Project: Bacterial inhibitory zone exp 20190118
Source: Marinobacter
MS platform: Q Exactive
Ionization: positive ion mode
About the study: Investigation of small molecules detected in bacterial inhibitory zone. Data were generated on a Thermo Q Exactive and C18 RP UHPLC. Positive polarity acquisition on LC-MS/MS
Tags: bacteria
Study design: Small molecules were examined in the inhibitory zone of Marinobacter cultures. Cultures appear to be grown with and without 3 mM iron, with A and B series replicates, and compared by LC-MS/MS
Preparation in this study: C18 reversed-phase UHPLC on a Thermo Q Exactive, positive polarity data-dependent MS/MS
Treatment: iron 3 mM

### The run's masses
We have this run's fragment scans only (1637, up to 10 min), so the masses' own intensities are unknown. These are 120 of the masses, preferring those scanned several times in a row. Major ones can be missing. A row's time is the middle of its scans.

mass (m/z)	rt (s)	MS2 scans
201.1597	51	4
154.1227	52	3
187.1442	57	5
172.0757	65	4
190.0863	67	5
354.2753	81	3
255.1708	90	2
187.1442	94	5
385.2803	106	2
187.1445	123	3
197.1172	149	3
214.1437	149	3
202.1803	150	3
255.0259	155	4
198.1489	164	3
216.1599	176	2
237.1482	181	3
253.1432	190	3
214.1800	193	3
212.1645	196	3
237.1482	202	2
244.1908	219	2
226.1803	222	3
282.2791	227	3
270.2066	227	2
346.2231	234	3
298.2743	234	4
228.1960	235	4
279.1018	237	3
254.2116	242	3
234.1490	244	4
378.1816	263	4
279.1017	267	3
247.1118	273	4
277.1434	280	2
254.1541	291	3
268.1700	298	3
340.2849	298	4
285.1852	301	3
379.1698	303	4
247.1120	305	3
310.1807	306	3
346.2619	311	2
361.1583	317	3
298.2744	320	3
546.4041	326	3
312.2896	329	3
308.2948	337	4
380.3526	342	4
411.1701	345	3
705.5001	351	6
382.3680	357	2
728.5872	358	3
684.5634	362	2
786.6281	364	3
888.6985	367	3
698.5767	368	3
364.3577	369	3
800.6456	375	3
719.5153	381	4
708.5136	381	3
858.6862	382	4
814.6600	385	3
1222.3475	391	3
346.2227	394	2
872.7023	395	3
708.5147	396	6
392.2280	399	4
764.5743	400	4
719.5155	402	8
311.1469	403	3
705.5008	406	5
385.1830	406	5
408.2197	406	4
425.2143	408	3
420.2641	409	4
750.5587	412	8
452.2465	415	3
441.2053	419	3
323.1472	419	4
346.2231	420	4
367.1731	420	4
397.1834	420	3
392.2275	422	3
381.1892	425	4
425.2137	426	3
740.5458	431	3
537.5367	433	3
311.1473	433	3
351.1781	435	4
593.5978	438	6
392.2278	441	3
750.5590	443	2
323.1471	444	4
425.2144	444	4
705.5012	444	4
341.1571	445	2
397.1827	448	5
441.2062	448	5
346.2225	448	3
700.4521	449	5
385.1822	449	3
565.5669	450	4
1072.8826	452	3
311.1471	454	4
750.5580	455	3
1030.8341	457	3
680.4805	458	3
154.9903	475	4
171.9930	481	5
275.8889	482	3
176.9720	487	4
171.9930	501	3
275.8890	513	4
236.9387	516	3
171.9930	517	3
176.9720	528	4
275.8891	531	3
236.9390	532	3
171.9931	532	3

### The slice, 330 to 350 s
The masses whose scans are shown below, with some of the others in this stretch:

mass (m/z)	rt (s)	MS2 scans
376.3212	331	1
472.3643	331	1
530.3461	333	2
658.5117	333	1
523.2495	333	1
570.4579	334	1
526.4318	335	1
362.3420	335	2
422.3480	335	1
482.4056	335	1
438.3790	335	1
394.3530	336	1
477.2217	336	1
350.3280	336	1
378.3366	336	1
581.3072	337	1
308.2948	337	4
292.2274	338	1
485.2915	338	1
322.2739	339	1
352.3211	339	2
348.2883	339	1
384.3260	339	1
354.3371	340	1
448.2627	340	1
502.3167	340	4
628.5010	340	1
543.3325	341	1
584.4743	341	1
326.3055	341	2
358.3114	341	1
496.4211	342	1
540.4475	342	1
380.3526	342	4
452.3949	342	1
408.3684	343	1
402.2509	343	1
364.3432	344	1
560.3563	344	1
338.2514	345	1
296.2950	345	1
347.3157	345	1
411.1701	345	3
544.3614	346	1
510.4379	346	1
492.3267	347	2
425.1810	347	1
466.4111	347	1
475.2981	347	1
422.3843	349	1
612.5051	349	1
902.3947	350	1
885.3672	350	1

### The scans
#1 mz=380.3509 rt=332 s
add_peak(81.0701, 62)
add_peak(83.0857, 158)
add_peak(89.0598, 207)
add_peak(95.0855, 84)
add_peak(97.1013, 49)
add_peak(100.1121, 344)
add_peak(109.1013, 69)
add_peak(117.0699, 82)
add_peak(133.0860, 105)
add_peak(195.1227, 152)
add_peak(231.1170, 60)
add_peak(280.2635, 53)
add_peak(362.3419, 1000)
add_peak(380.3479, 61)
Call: C24H46NO2+; most likely C24H45NO2 as [M+H]+. No structure assigned.
Assigned peaks:
  81.0701 C6H9+
  83.0857 C6H11+
  95.0855 C7H11+
  97.1013 C7H13+
  100.1121 C6H14N+
  109.1013 C8H13+
  117.0699 C9H9+
  280.2635 C18H34NO+
  362.3419 C24H44NO+

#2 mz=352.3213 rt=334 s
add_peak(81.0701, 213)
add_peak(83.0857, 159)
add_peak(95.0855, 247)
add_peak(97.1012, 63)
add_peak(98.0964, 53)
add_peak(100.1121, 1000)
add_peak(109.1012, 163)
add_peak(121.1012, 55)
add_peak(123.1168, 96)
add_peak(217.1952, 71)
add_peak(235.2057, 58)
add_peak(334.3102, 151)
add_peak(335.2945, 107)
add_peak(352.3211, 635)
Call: C22H42NO2+; most likely C22H41NO2 as [M+H]+. No structure assigned.
Assigned peaks:
  81.0701 C6H9+
  83.0857 C6H11+
  95.0855 C7H11+
  97.1012 C7H13+
  98.0964 C6H12N+
  100.1121 C6H14N+
  109.1012 C8H13+
  121.1012 C9H13+
  123.1168 C9H15+
  235.2057 C16H27O+
  334.3102 C22H40NO+
  335.2945 C22H39O2+
  352.3211 precursor

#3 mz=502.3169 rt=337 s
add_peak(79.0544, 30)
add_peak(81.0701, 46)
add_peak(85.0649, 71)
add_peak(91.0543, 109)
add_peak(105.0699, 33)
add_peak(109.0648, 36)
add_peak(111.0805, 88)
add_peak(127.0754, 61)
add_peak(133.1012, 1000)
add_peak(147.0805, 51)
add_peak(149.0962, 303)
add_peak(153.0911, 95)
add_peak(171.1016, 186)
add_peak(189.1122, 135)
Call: C29H40O6, [M+NH4]+: CCCc1ccc(C2OC(C(O)CO)C3OC(c4ccc(CCC)cc4)OC(CCC)C3O2)cc1 or an isomer (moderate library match). Compound class: Benzene and substituted derivatives.
Assigned peaks:
  79.0544 C6H7+
  85.0649 C5H9O+
  91.0543 C7H7+
  105.0699 C8H9+
  109.0648 C7H9O+
  133.1012 C10H13+
  147.0805 C10H11O+
  149.0962 C10H13O+
  153.0911 C9H13O2+
  171.1016 C9H15O3+
  189.1122 C9H17O4+

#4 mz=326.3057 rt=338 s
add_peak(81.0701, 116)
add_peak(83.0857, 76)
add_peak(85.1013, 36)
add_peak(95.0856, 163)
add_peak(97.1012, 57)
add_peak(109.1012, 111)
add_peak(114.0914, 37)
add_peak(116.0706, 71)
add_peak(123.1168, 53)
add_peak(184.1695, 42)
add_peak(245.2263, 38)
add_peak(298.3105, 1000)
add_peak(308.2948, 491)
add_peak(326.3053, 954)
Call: C20H40NO2+; most likely C20H39NO2 as [M+H]+. No structure assigned.
Assigned peaks:
  81.0701 C6H9+
  83.0857 C6H11+
  95.0856 C7H11+
  97.1012 C7H13+
  109.1012 C8H13+
  116.0706 C5H10NO2+
  123.1168 C9H15+
  184.1695 C11H22NO+
  298.3105 C19H40NO+
  308.2948 C20H38NO+
  326.3053 precursor

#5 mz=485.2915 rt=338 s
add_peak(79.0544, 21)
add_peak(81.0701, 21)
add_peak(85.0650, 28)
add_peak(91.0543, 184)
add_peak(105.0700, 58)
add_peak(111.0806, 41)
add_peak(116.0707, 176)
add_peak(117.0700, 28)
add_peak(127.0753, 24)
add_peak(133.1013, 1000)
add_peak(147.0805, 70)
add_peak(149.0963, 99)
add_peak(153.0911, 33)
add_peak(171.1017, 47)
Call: [M+H]+ of C29H40O6, probably CCCc1ccc(C2OC(C(O)CO)C3OC(c4ccc(CCC)cc4)OC(CCC)C3O2)cc1. Likely class: Benzene and substituted derivatives.
Candidates for C29H40O6 [M+H]+, with the chance of each:
  CCCc1ccc(C2OC(C(O)CO)C3OC(c4ccc(CCC)cc4)OC(CCC)C3O2)cc1 (0.72)
  none of these (0.28)
Assigned peaks:
  91.0543 C7H7+ benzyl/tropylium
  105.0700 C8H9+
  111.0806 C7H11O+
  133.1013 C10H13+
  147.0805 C10H11O+
  149.0963 C10H13O+
  171.1017 C9H15O3+

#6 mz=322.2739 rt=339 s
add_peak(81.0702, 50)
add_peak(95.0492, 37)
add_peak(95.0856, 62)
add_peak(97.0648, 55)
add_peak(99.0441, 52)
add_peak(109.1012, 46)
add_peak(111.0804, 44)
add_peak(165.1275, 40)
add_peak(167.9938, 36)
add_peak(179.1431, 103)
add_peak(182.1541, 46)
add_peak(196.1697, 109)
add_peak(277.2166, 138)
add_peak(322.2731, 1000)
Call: Ion formula probably C20H36NO2+. Another ion of the same compound would help confirm this.
Assigned peaks:
  81.0702 C6H9+
  95.0492 C6H7O+
  95.0856 C7H11+
  97.0648 C6H9O+
  99.0441 C5H7O2+
  109.1012 C8H13+
  111.0804 C7H11O+
  165.1275 C11H17O+
  179.1431 C12H19O+
  182.1541 C11H20NO+
  196.1697 C12H22NO+
  277.2166 C18H29O2+
  322.2731 precursor

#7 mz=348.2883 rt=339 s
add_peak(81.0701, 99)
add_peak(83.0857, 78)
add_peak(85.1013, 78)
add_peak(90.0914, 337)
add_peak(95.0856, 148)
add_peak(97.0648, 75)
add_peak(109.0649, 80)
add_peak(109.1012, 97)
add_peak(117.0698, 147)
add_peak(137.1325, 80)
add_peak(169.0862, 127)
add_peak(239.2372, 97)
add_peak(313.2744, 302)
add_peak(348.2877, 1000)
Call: Comes out with scan 4, and together they fit one molecule, C20H39NO2, as [M+H]+ there and [M+Na]+ here. So this ion is probably C20H39NNaO2+.
Assigned peaks:
  81.0701 C6H9+
  83.0857 C6H11+
  85.1013 C6H13+
  90.0914 C4H12NO+
  95.0856 C7H11+
  97.0648 C6H9O+
  109.0649 C7H9O+
  109.1012 C8H13+
  117.0698 C9H9+
  137.1325 C10H17+
  239.2372 C16H31O+
  348.2877 precursor

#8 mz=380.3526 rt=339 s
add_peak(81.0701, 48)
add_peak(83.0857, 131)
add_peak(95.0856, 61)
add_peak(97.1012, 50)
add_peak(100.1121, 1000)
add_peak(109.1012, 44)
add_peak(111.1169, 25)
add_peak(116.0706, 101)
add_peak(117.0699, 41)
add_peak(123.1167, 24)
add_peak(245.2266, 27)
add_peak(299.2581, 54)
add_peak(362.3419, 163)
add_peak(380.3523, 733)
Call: Composition C24H46NO2+; not identified further.
Assigned peaks:
  81.0701 C6H9+
  83.0857 C6H11+
  95.0856 C7H11+
  97.1012 C7H13+
  100.1121 C6H14N+
  109.1012 C8H13+
  116.0706 C5H10NO2+
  117.0699 C9H9+
  362.3419 C24H44NO+
  380.3523 precursor

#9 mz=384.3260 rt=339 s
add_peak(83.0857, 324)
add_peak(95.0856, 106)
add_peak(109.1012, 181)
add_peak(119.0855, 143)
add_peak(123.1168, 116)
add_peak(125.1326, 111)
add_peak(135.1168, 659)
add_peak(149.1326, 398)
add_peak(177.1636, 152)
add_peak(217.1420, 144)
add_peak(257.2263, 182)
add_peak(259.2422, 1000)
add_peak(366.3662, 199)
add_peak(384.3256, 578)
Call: Ion formula probably C26H42NO+. Likely class: Prenol lipids.
Assigned peaks:
  83.0857 C6H11+
  95.0856 C7H11+
  109.1012 C8H13+
  119.0855 C9H11+
  123.1168 C9H15+
  125.1326 C9H17+
  135.1168 C10H15+
  149.1326 C11H17+
  177.1636 C13H21+
  257.2263 C19H29+
  259.2422 C19H31+
  384.3256 precursor

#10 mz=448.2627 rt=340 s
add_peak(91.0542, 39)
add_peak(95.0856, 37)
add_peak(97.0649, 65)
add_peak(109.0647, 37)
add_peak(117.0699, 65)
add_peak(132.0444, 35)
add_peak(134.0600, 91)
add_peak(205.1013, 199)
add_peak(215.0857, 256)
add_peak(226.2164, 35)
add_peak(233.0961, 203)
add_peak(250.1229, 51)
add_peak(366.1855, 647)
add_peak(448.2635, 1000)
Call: Tentative formulas, best first: C24H38N3O3S+ 0.34. Fragments with one fitting formula: 117.0699 C9H9+, 97.0649 C6H9O+, 95.0856 C7H11+, 91.0542 C7H7+.

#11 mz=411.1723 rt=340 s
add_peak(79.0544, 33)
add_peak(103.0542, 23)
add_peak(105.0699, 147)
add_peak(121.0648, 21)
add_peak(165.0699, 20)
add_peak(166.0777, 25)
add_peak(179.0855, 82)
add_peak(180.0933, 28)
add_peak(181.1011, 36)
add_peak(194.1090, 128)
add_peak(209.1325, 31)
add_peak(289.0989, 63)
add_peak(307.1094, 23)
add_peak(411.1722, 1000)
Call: C24H28O4P+; most likely C24H27O4P as [M+H]+. No structure assigned. Likely class: Organic phosphoric acids and derivatives.
Assigned peaks:
  79.0544 C6H7+
  103.0542 C8H7+
  105.0699 C8H9+
  121.0648 C8H9O+
  165.0699 C13H9+
  166.0777 C13H10+•
  179.0855 C14H11+
  180.0933 C14H12+•
  181.1011 C14H13+
  194.1090 C15H14+•
  209.1325 C16H17+
  289.0989 C16H18O3P+
  307.1094 C16H20O4P+
  411.1722 precursor

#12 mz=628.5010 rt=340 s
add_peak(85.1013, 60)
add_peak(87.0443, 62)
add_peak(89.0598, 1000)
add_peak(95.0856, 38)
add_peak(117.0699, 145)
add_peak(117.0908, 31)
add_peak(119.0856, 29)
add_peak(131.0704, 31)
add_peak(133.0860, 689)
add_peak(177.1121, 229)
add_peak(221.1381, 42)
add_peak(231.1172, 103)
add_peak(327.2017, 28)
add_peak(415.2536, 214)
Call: [M+NH4]+ of C32H66O10; a weak lead is CCCCCCCCCCCCCCOCCOCCOCCOCCOCCOCCOCCOCCOCCO or something close to it. Likely class: Organooxygen compounds.
Assigned peaks:
  85.1013 C6H13+
  87.0443 C4H7O2+
  89.0598 C4H9O2+
  117.0699 C9H9+
  133.0860 C6H13O3+
  177.1121 C8H17O4+
  221.1381 C10H21O5+
  415.2536 C18H39O10+

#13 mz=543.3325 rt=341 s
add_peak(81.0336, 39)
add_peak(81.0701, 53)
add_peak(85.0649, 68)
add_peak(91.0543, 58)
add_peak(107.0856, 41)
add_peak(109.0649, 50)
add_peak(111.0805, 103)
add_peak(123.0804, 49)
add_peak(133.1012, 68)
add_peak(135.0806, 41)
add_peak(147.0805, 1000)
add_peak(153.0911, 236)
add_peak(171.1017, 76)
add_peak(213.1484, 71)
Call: Tentative formulas, best first: C32H47O7+ 0.78. Top candidate: [M+H]+ of C32H46O7. Assuming C32H47O7+: assigned ions: 213.1484 C12H21O3+, 171.1017 C9H15O3+, 153.0911 C9H13O2+, 147.0805 C10H11O+, 135.0806 C9H11O+, 133.1012 C10H13+, 111.0805 C7H11O+, 109.0649 C7H9O+, 107.0856 C8H11+, 91.0543 C7H7+, 85.0649 C5H9O+, 81.0701 C6H9+.

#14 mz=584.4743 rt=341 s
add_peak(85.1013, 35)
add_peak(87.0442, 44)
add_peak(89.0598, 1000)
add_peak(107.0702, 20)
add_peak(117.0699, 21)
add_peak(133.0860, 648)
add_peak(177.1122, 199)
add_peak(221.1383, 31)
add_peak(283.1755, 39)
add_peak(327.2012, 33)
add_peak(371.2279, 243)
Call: [M+NH4]+ of C30H62O9; a weak lead is CCCCCCCCCCCCCCOCCOCCOCCOCCOCCOCCOCCOCCO or something close to it. Likely class: Organooxygen compounds.
Assigned peaks:
  87.0442 C4H7O2+
  89.0598 C4H9O2+
  133.0860 C6H13O3+
  177.1122 C8H17O4+
  371.2279 C16H35O9+

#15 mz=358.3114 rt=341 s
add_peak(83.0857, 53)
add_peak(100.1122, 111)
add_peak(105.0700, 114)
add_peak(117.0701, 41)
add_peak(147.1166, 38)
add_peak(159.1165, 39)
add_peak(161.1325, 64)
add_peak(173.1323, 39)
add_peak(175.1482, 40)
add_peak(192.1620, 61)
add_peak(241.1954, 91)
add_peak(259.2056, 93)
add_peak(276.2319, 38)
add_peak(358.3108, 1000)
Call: Tentative formulas, best first: C24H40NO+ 0.73. Assuming C24H40NO+: peaks explained: 276.2319 C18H30NO+, 259.2056 C18H27O+, 241.1954 C18H25+, 175.1482 C13H19+, 173.1323 C13H17+, 161.1325 C12H17+, 159.1165 C12H15+, 147.1166 C11H15+, 117.0701 C9H9+, 105.0700 C8H9+, 100.1122 C6H14N+, 83.0857 C6H11+.

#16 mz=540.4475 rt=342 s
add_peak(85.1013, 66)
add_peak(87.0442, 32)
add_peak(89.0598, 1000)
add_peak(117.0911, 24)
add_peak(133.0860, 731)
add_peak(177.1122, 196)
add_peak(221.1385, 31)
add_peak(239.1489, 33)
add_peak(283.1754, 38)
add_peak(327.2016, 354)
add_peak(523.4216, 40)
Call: [M+NH4]+ of C28H58O8; a weak lead is CCCCCCCCCCCCCCOCCOCCOCCOCCOCCOCCOCCO or something close to it. Likely class: Organooxygen compounds.
Assigned peaks:
  85.1013 C6H13+
  327.2016 C14H31O8+

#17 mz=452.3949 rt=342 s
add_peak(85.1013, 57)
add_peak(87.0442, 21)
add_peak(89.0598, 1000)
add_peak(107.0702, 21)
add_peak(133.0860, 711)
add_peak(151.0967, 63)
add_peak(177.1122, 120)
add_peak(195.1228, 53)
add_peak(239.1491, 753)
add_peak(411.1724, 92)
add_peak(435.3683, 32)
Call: Likely CCCCCCCCCCCCCCOCCOCCOCCOCCOCCO or a close isomer (C24H50O6, [M+NH4]+). Likely class: Organooxygen compounds.
Assigned peaks:
  85.1013 C6H13+
  151.0967 C6H15O4+
  195.1228 C8H19O5+
  239.1491 C10H23O6+

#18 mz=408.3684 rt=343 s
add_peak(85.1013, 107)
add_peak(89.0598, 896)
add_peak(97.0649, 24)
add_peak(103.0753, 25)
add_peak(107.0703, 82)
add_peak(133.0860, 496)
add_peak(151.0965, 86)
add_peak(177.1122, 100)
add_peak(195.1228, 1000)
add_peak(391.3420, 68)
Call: [M+NH4]+ of C22H46O5; a weak lead is 2-[2-[2-(2-tetradecoxyethoxy)ethoxy]ethoxy]ethanol, CCCCCCCCCCCCCCOCCOCCOCCOCCO or something close to it. Likely class: Organooxygen compounds.
Assigned peaks:
  85.1013 C6H13+
  107.0703 C4H11O3+
  151.0965 C6H15O4+
  195.1228 C8H19O5+
  391.3420 C22H47O5+

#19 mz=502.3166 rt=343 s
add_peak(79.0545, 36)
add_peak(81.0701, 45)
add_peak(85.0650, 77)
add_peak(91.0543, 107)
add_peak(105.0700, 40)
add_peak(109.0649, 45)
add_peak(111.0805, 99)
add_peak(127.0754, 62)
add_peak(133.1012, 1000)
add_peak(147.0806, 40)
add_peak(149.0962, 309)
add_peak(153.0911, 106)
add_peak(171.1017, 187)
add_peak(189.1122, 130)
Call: C29H40O6, [M+NH4]+: CCCc1ccc(C2OC(C(O)CO)C3OC(c4ccc(CCC)cc4)OC(CCC)C3O2)cc1 or an isomer (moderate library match). Compound class: Benzenoids / Benzene and substituted derivatives.
Assigned peaks:
  79.0545 C6H7+
  85.0650 C5H9O+
  91.0543 C7H7+
  105.0700 C8H9+
  109.0649 C7H9O+
  133.1012 C10H13+
  147.0806 C10H11O+
  149.0962 C10H13O+
  153.0911 C9H13O2+
  171.1017 C9H15O3+
  189.1122 C9H17O4+

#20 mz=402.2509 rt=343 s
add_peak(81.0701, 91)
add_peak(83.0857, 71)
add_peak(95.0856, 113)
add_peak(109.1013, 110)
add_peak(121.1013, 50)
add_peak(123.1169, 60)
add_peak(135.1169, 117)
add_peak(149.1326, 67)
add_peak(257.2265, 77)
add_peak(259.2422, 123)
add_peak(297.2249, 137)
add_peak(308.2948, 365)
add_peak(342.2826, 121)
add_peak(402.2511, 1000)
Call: Tentative formulas, best first: C21H40NO2S2+ 0.41. Fragments with one fitting formula: 149.1326 C11H17+, 135.1169 C10H15+, 123.1169 C9H15+, 121.1013 C9H13+, 109.1013 C8H13+, 95.0856 C7H11+, 83.0857 C6H11+, 81.0701 C6H9+.

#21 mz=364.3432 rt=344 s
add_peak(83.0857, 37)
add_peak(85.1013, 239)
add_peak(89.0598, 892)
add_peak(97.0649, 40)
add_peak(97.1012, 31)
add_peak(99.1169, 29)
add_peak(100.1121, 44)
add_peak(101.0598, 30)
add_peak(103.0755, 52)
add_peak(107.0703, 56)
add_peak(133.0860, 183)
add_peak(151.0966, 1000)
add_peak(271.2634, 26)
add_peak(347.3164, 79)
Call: [M+NH4]+ of C20H42O4; a weak lead is 2-[2-(2-tetradecoxyethoxy)ethoxy]ethanol, CCCCCCCCCCCCCCOCCOCCOCCO or something close to it. Likely class: Organooxygen compounds.
Assigned peaks:
  85.1013 C6H13+
  103.0755 C5H11O2+
  107.0703 C4H11O3+
  151.0966 C6H15O4+
  347.3164 C20H43O4+

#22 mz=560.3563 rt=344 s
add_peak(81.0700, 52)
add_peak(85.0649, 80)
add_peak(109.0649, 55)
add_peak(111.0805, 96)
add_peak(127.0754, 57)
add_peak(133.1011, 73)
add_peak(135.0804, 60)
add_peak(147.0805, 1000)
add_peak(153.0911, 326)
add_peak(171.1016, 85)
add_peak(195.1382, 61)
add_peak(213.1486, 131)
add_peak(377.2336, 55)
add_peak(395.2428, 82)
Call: Tentative formulas, best first: C32H50NO7+ 0.36. Fragments with one fitting formula: 133.1011 C10H13+, 109.0649 C7H9O+, 85.0649 C5H9O+, 81.0700 C6H9+.

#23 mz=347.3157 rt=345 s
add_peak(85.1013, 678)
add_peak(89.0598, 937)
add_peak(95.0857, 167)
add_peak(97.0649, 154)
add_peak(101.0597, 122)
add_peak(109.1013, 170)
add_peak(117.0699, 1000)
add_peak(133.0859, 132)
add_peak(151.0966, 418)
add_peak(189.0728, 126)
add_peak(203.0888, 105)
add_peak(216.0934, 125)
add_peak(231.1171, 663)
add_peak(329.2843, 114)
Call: Comes out with scan 21, and the two masses fit one molecule, C20H42O4, as [M+NH4]+ there and [M+H]+ here. So this ion is probably C20H43O4+.
Assigned peaks:
  85.1013 C6H13+
  95.0857 C7H11+
  97.0649 C6H9O+
  101.0597 C5H9O2+
  109.1013 C8H13+
  151.0966 C6H15O4+

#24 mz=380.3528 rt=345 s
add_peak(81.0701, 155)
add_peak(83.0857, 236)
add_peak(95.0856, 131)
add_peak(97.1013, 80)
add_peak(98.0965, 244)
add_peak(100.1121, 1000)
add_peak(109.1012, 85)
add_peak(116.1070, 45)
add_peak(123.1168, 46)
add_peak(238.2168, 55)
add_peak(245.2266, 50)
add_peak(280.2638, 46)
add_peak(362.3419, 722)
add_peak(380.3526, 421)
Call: Composition C24H46NO2+; not identified further. Likely class: Fatty Acyls.
Assigned peaks:
  81.0701 C6H9+
  83.0857 C6H11+
  95.0856 C7H11+
  97.1013 C7H13+
  98.0965 C6H12N+
  100.1121 C6H14N+
  109.1012 C8H13+
  116.1070 C6H14NO+
  123.1168 C9H15+
  238.2168 C15H28NO+
  280.2638 C18H34NO+
  362.3419 C24H44NO+
  380.3526 precursor

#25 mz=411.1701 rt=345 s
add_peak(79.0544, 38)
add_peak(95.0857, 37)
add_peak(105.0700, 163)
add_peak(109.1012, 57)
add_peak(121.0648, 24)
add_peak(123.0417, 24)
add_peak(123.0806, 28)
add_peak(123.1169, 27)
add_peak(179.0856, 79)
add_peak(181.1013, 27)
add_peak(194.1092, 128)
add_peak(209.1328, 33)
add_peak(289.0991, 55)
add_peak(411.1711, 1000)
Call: Tentative: Trixylyl phosphate (C24H27O4P, [M+H]+), Cc1cc(C)cc(OP(=O)(Oc2ccc(C)cc2C)Oc2cccc(C)c2C)c1, or a close isomer.
Assigned peaks:
  79.0544 C6H7+
  105.0700 C8H9+
  121.0648 C8H9O+
  179.0856 C14H11+
  181.1013 C14H13+
  194.1092 C15H14+•
  209.1328 C16H17+
  289.0991 C16H18O3P+
  411.1711 precursor

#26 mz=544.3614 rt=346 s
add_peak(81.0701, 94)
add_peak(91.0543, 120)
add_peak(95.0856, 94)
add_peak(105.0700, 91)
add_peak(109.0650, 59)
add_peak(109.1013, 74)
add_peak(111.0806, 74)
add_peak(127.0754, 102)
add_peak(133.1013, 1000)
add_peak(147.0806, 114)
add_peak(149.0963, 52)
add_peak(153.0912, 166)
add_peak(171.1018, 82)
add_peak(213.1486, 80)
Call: C32H50NO6+; most likely C32H46O6 as [M+NH4]+. No structure assigned.
Assigned peaks:
  81.0701 C6H9+
  91.0543 C7H7+
  95.0856 C7H11+
  105.0700 C8H9+
  109.0650 C7H9O+
  109.1013 C8H13+
  111.0806 C7H11O+
  127.0754 C7H11O2+
  133.1013 C10H13+
  147.0806 C10H11O+
  149.0963 C10H13O+
  153.0912 C9H13O2+
  171.1018 C9H15O3+
  213.1486 C12H21O3+

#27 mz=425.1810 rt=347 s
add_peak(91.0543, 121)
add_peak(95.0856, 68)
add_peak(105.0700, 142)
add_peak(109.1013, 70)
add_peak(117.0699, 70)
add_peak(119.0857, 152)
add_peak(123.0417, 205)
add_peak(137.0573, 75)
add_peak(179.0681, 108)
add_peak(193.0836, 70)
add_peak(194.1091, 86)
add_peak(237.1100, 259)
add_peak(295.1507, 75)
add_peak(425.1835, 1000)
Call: Fragments with one fitting formula: 119.0857 C9H11+, 117.0699 C9H9+, 109.1013 C8H13+, 105.0700 C8H9+, 95.0856 C7H11+, 91.0543 C7H7+. Possible markers: 91.0543 (benzyl or tropylium).

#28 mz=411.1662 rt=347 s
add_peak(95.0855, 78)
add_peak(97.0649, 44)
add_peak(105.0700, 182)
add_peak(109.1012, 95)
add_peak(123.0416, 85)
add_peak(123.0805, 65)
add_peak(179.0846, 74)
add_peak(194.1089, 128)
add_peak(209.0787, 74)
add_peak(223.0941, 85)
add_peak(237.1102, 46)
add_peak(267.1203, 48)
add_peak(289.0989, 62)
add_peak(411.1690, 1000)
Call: Fragments with one fitting formula: 109.1012 C8H13+, 105.0700 C8H9+, 97.0649 C6H9O+, 95.0855 C7H11+.

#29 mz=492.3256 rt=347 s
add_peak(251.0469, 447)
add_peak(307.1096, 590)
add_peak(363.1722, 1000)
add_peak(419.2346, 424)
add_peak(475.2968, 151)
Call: Tentatively bis(2,4-ditert-butylphenyl) hydrogen phosphate, CC(C)(C)c1ccc(OP(=O)(O)Oc2ccc(C(C)(C)C)cc2C(C)(C)C)c(C(C)(C)C)c1 (C28H43O4P, [M+NH4]+). Likely class: Organic phosphoric acids and derivatives.
Candidates for C28H43O4P [M+NH4]+, with the chance of each:
  bis(2,4-ditert-butylphenyl) hydrogen phosphate, CC(C)(C)c1ccc(OP(=O)(O)Oc2ccc(C(C)(C)C)cc2C(C)(C)C)c(C(C)(C)C)c1 (0.64)
  bis(2,6-ditert-butylphenyl) hydrogen phosphate, CC(C)(C)c1cccc(C(C)(C)C)c1OP(=O)(O)Oc1c(C(C)(C)C)cccc1C(C)(C)C (0.04)
  bis(3,5-ditert-butylphenyl) hydrogen phosphate, CC(C)(C)c1cc(OP(=O)(O)Oc2cc(C(C)(C)C)cc(C(C)(C)C)c2)cc(C(C)(C)C)c1 (0.03)
  none of these (0.29)
Assigned peaks:
  251.0469 C12H12O4P+
  307.1096 C16H20O4P+
  363.1722 C20H28O4P+
  419.2346 C24H36O4P+
  475.2968 C28H44O4P+

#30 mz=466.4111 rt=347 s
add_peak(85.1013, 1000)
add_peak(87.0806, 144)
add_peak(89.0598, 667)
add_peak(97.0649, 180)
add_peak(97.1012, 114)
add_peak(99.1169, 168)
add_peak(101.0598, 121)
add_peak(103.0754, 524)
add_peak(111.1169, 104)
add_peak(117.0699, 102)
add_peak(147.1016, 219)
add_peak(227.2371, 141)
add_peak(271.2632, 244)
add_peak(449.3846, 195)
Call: C25H56NO6+; most likely C25H52O6 as [M+NH4]+. No structure assigned.
Candidates for C25H52O6 [M+NH4]+, with the chance of each:
  CCCCCCCCCCCCOCC(C)OCC(C)OCC(C)OCCOCCO (0.14)
  none of these (0.86)
Assigned peaks:
  85.1013 C6H13+
  87.0806 C5H11O+
  97.0649 C6H9O+
  97.1012 C7H13+
  99.1169 C7H15+
  101.0598 C5H9O2+
  103.0754 C5H11O2+
  111.1169 C8H15+
  117.0699 C9H9+
  147.1016 C7H15O3+
  227.2371 C15H31O+
  449.3846 C25H53O6+

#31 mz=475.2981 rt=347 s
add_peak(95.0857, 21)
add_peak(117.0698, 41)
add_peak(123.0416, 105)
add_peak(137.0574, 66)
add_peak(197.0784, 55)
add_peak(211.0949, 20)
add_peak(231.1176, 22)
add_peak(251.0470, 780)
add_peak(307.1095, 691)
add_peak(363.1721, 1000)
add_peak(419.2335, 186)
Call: Tentatively bis(2,4-ditert-butylphenyl) hydrogen phosphate, CC(C)(C)c1ccc(OP(=O)(O)Oc2ccc(C(C)(C)C)cc2C(C)(C)C)c(C(C)(C)C)c1 (C28H43O4P, [M+H]+). Likely class: Organic phosphoric acids and derivatives.
Candidates for C28H43O4P [M+H]+, with the chance of each:
  bis(2,4-ditert-butylphenyl) hydrogen phosphate, CC(C)(C)c1ccc(OP(=O)(O)Oc2ccc(C(C)(C)C)cc2C(C)(C)C)c(C(C)(C)C)c1 (0.58)
  none of these (0.42)
Assigned peaks:
  117.0698 C9H9+
  251.0470 C12H12O4P+
  307.1095 C16H20O4P+
  363.1721 C20H28O4P+
  419.2335 C24H36O4P+

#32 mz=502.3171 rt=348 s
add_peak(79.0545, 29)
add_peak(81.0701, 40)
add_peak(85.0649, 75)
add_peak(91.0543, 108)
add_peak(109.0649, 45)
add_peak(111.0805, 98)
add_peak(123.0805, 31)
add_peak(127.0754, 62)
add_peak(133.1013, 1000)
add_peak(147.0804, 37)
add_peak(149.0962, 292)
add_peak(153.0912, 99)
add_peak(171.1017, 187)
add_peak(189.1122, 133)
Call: [M+NH4]+ of C29H40O6; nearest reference CCCc1ccc(C2OC(C(O)CO)C3OC(c4ccc(CCC)cc4)OC(CCC)C3O2)cc1, or a close isomer. Class: Benzenoids > Benzene and substituted derivatives.
Assigned peaks:
  79.0545 C6H7+
  85.0649 C5H9O+
  91.0543 C7H7+
  109.0649 C7H9O+
  133.1013 C10H13+
  147.0804 C10H11O+
  149.0962 C10H13O+
  153.0912 C9H13O2+
  171.1017 C9H15O3+
  189.1122 C9H17O4+

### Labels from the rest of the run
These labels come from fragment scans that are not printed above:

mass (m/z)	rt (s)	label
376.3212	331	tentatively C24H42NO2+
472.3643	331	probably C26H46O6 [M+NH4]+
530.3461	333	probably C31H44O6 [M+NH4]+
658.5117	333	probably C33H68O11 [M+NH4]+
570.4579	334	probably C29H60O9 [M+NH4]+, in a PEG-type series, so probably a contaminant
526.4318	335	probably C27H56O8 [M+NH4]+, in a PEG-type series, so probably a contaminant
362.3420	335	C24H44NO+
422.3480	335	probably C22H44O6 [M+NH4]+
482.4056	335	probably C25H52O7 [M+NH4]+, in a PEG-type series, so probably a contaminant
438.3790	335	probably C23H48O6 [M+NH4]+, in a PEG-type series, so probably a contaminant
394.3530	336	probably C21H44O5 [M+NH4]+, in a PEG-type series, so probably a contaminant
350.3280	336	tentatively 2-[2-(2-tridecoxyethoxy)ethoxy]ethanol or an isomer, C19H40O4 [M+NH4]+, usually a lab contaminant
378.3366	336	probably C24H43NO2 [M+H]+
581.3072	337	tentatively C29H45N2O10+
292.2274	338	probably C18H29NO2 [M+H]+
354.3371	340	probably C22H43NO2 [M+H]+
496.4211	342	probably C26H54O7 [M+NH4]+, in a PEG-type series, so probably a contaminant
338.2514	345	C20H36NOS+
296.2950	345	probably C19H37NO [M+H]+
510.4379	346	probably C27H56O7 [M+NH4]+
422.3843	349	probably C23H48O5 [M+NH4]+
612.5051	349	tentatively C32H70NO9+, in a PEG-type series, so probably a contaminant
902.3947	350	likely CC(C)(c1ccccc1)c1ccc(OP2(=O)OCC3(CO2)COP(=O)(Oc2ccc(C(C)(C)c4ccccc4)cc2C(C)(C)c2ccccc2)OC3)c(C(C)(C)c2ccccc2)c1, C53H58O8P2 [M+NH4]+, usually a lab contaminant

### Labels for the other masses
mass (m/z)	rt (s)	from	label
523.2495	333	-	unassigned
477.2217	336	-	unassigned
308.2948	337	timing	probably [M+H-H2O]+ of the molecule that gives 326.3055 (C20H39NO2)
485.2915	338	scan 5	likely CCCc1ccc(C2OC(C(O)CO)C3OC(c4ccc(CCC)cc4)OC(CCC)C3O2)cc1, C29H40O6 [M+H]+
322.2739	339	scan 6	tentatively C20H36NO2+
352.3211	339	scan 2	probably C22H41NO2 [M+H]+
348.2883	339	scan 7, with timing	probably [M+Na]+ of the molecule that gives 326.3055 (C20H39NO2)
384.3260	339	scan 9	tentatively C26H42NO+
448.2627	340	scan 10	unassigned
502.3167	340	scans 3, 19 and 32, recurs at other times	tentatively CCCc1ccc(C2OC(C(O)CO)C3OC(c4ccc(CCC)cc4)OC(CCC)C3O2)cc1 or an isomer, C29H40O6 [M+NH4]+ (perhaps background, or a peak's tail)
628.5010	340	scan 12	tentatively CCCCCCCCCCCCCCOCCOCCOCCOCCOCCOCCOCCOCCOCCO or an isomer, C32H66O10 [M+NH4]+, usually a lab contaminant
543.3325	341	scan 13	unassigned
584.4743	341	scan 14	tentatively CCCCCCCCCCCCCCOCCOCCOCCOCCOCCOCCOCCOCCO or an isomer, C30H62O9 [M+NH4]+, usually a lab contaminant
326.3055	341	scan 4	probably C20H39NO2 [M+H]+
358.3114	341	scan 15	unassigned
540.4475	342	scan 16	tentatively CCCCCCCCCCCCCCOCCOCCOCCOCCOCCOCCOCCO or an isomer, C28H58O8 [M+NH4]+, usually a lab contaminant
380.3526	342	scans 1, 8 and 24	probably C24H45NO2 [M+H]+
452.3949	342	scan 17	likely CCCCCCCCCCCCCCOCCOCCOCCOCCOCCO or an isomer, C24H50O6 [M+NH4]+, usually a lab contaminant
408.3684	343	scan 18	tentatively 2-[2-[2-(2-tetradecoxyethoxy)ethoxy]ethoxy]ethanol or an isomer, C22H46O5 [M+NH4]+, usually a lab contaminant
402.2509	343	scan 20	unassigned
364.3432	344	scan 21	tentatively 2-[2-(2-tetradecoxyethoxy)ethoxy]ethanol or an isomer, C20H42O4 [M+NH4]+, usually a lab contaminant
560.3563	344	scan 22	unassigned
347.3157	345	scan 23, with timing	probably [M+H]+ of the molecule that gives 364.3432 (tentatively 2-[2-(2-tetradecoxyethoxy)ethoxy]ethanol or an isomer), usually a lab contaminant
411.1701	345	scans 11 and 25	tentatively Trixylyl phosphate or an isomer, C24H27O4P [M+H]+, usually a lab contaminant
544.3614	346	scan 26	probably C32H46O6 [M+NH4]+
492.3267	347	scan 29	tentatively bis(2,4-ditert-butylphenyl) hydrogen phosphate, C28H43O4P [M+NH4]+, usually a lab contaminant
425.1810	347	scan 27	unassigned
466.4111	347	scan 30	probably C25H52O6 [M+NH4]+
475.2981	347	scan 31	tentatively bis(2,4-ditert-butylphenyl) hydrogen phosphate, C28H43O4P [M+H]+, usually a lab contaminant
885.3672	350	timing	probably [M+H]+ of the molecule that gives 902.3947 (C53H58O8P2), usually a lab contaminant

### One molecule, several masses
- At 341 s, 3 masses probably come from one molecule, C20H39NO2: 326.3055 [M+H]+, 348.2883 [M+Na]+ and 308.2948 [M+H-H2O]+.
- At 344 s, 2 masses probably come from one molecule, tentatively 2-[2-(2-tetradecoxyethoxy)ethoxy]ethanol or an isomer (C20H42O4), usually a lab contaminant: 364.3432 [M+NH4]+ and 347.3157 [M+H]+.
- At 350 s, 2 masses probably come from one molecule, likely CC(C)(c1ccccc1)c1ccc(OP2(=O)OCC3(CO2)COP(=O)(Oc2ccc(C(C)(C)c4ccccc4)cc2C(C)(C)c2ccccc2)OC3)c(C(C)(C)c2ccccc2)c1 (C53H58O8P2), usually a lab contaminant: 902.3947 [M+NH4]+ and 885.3672 [M+H]+.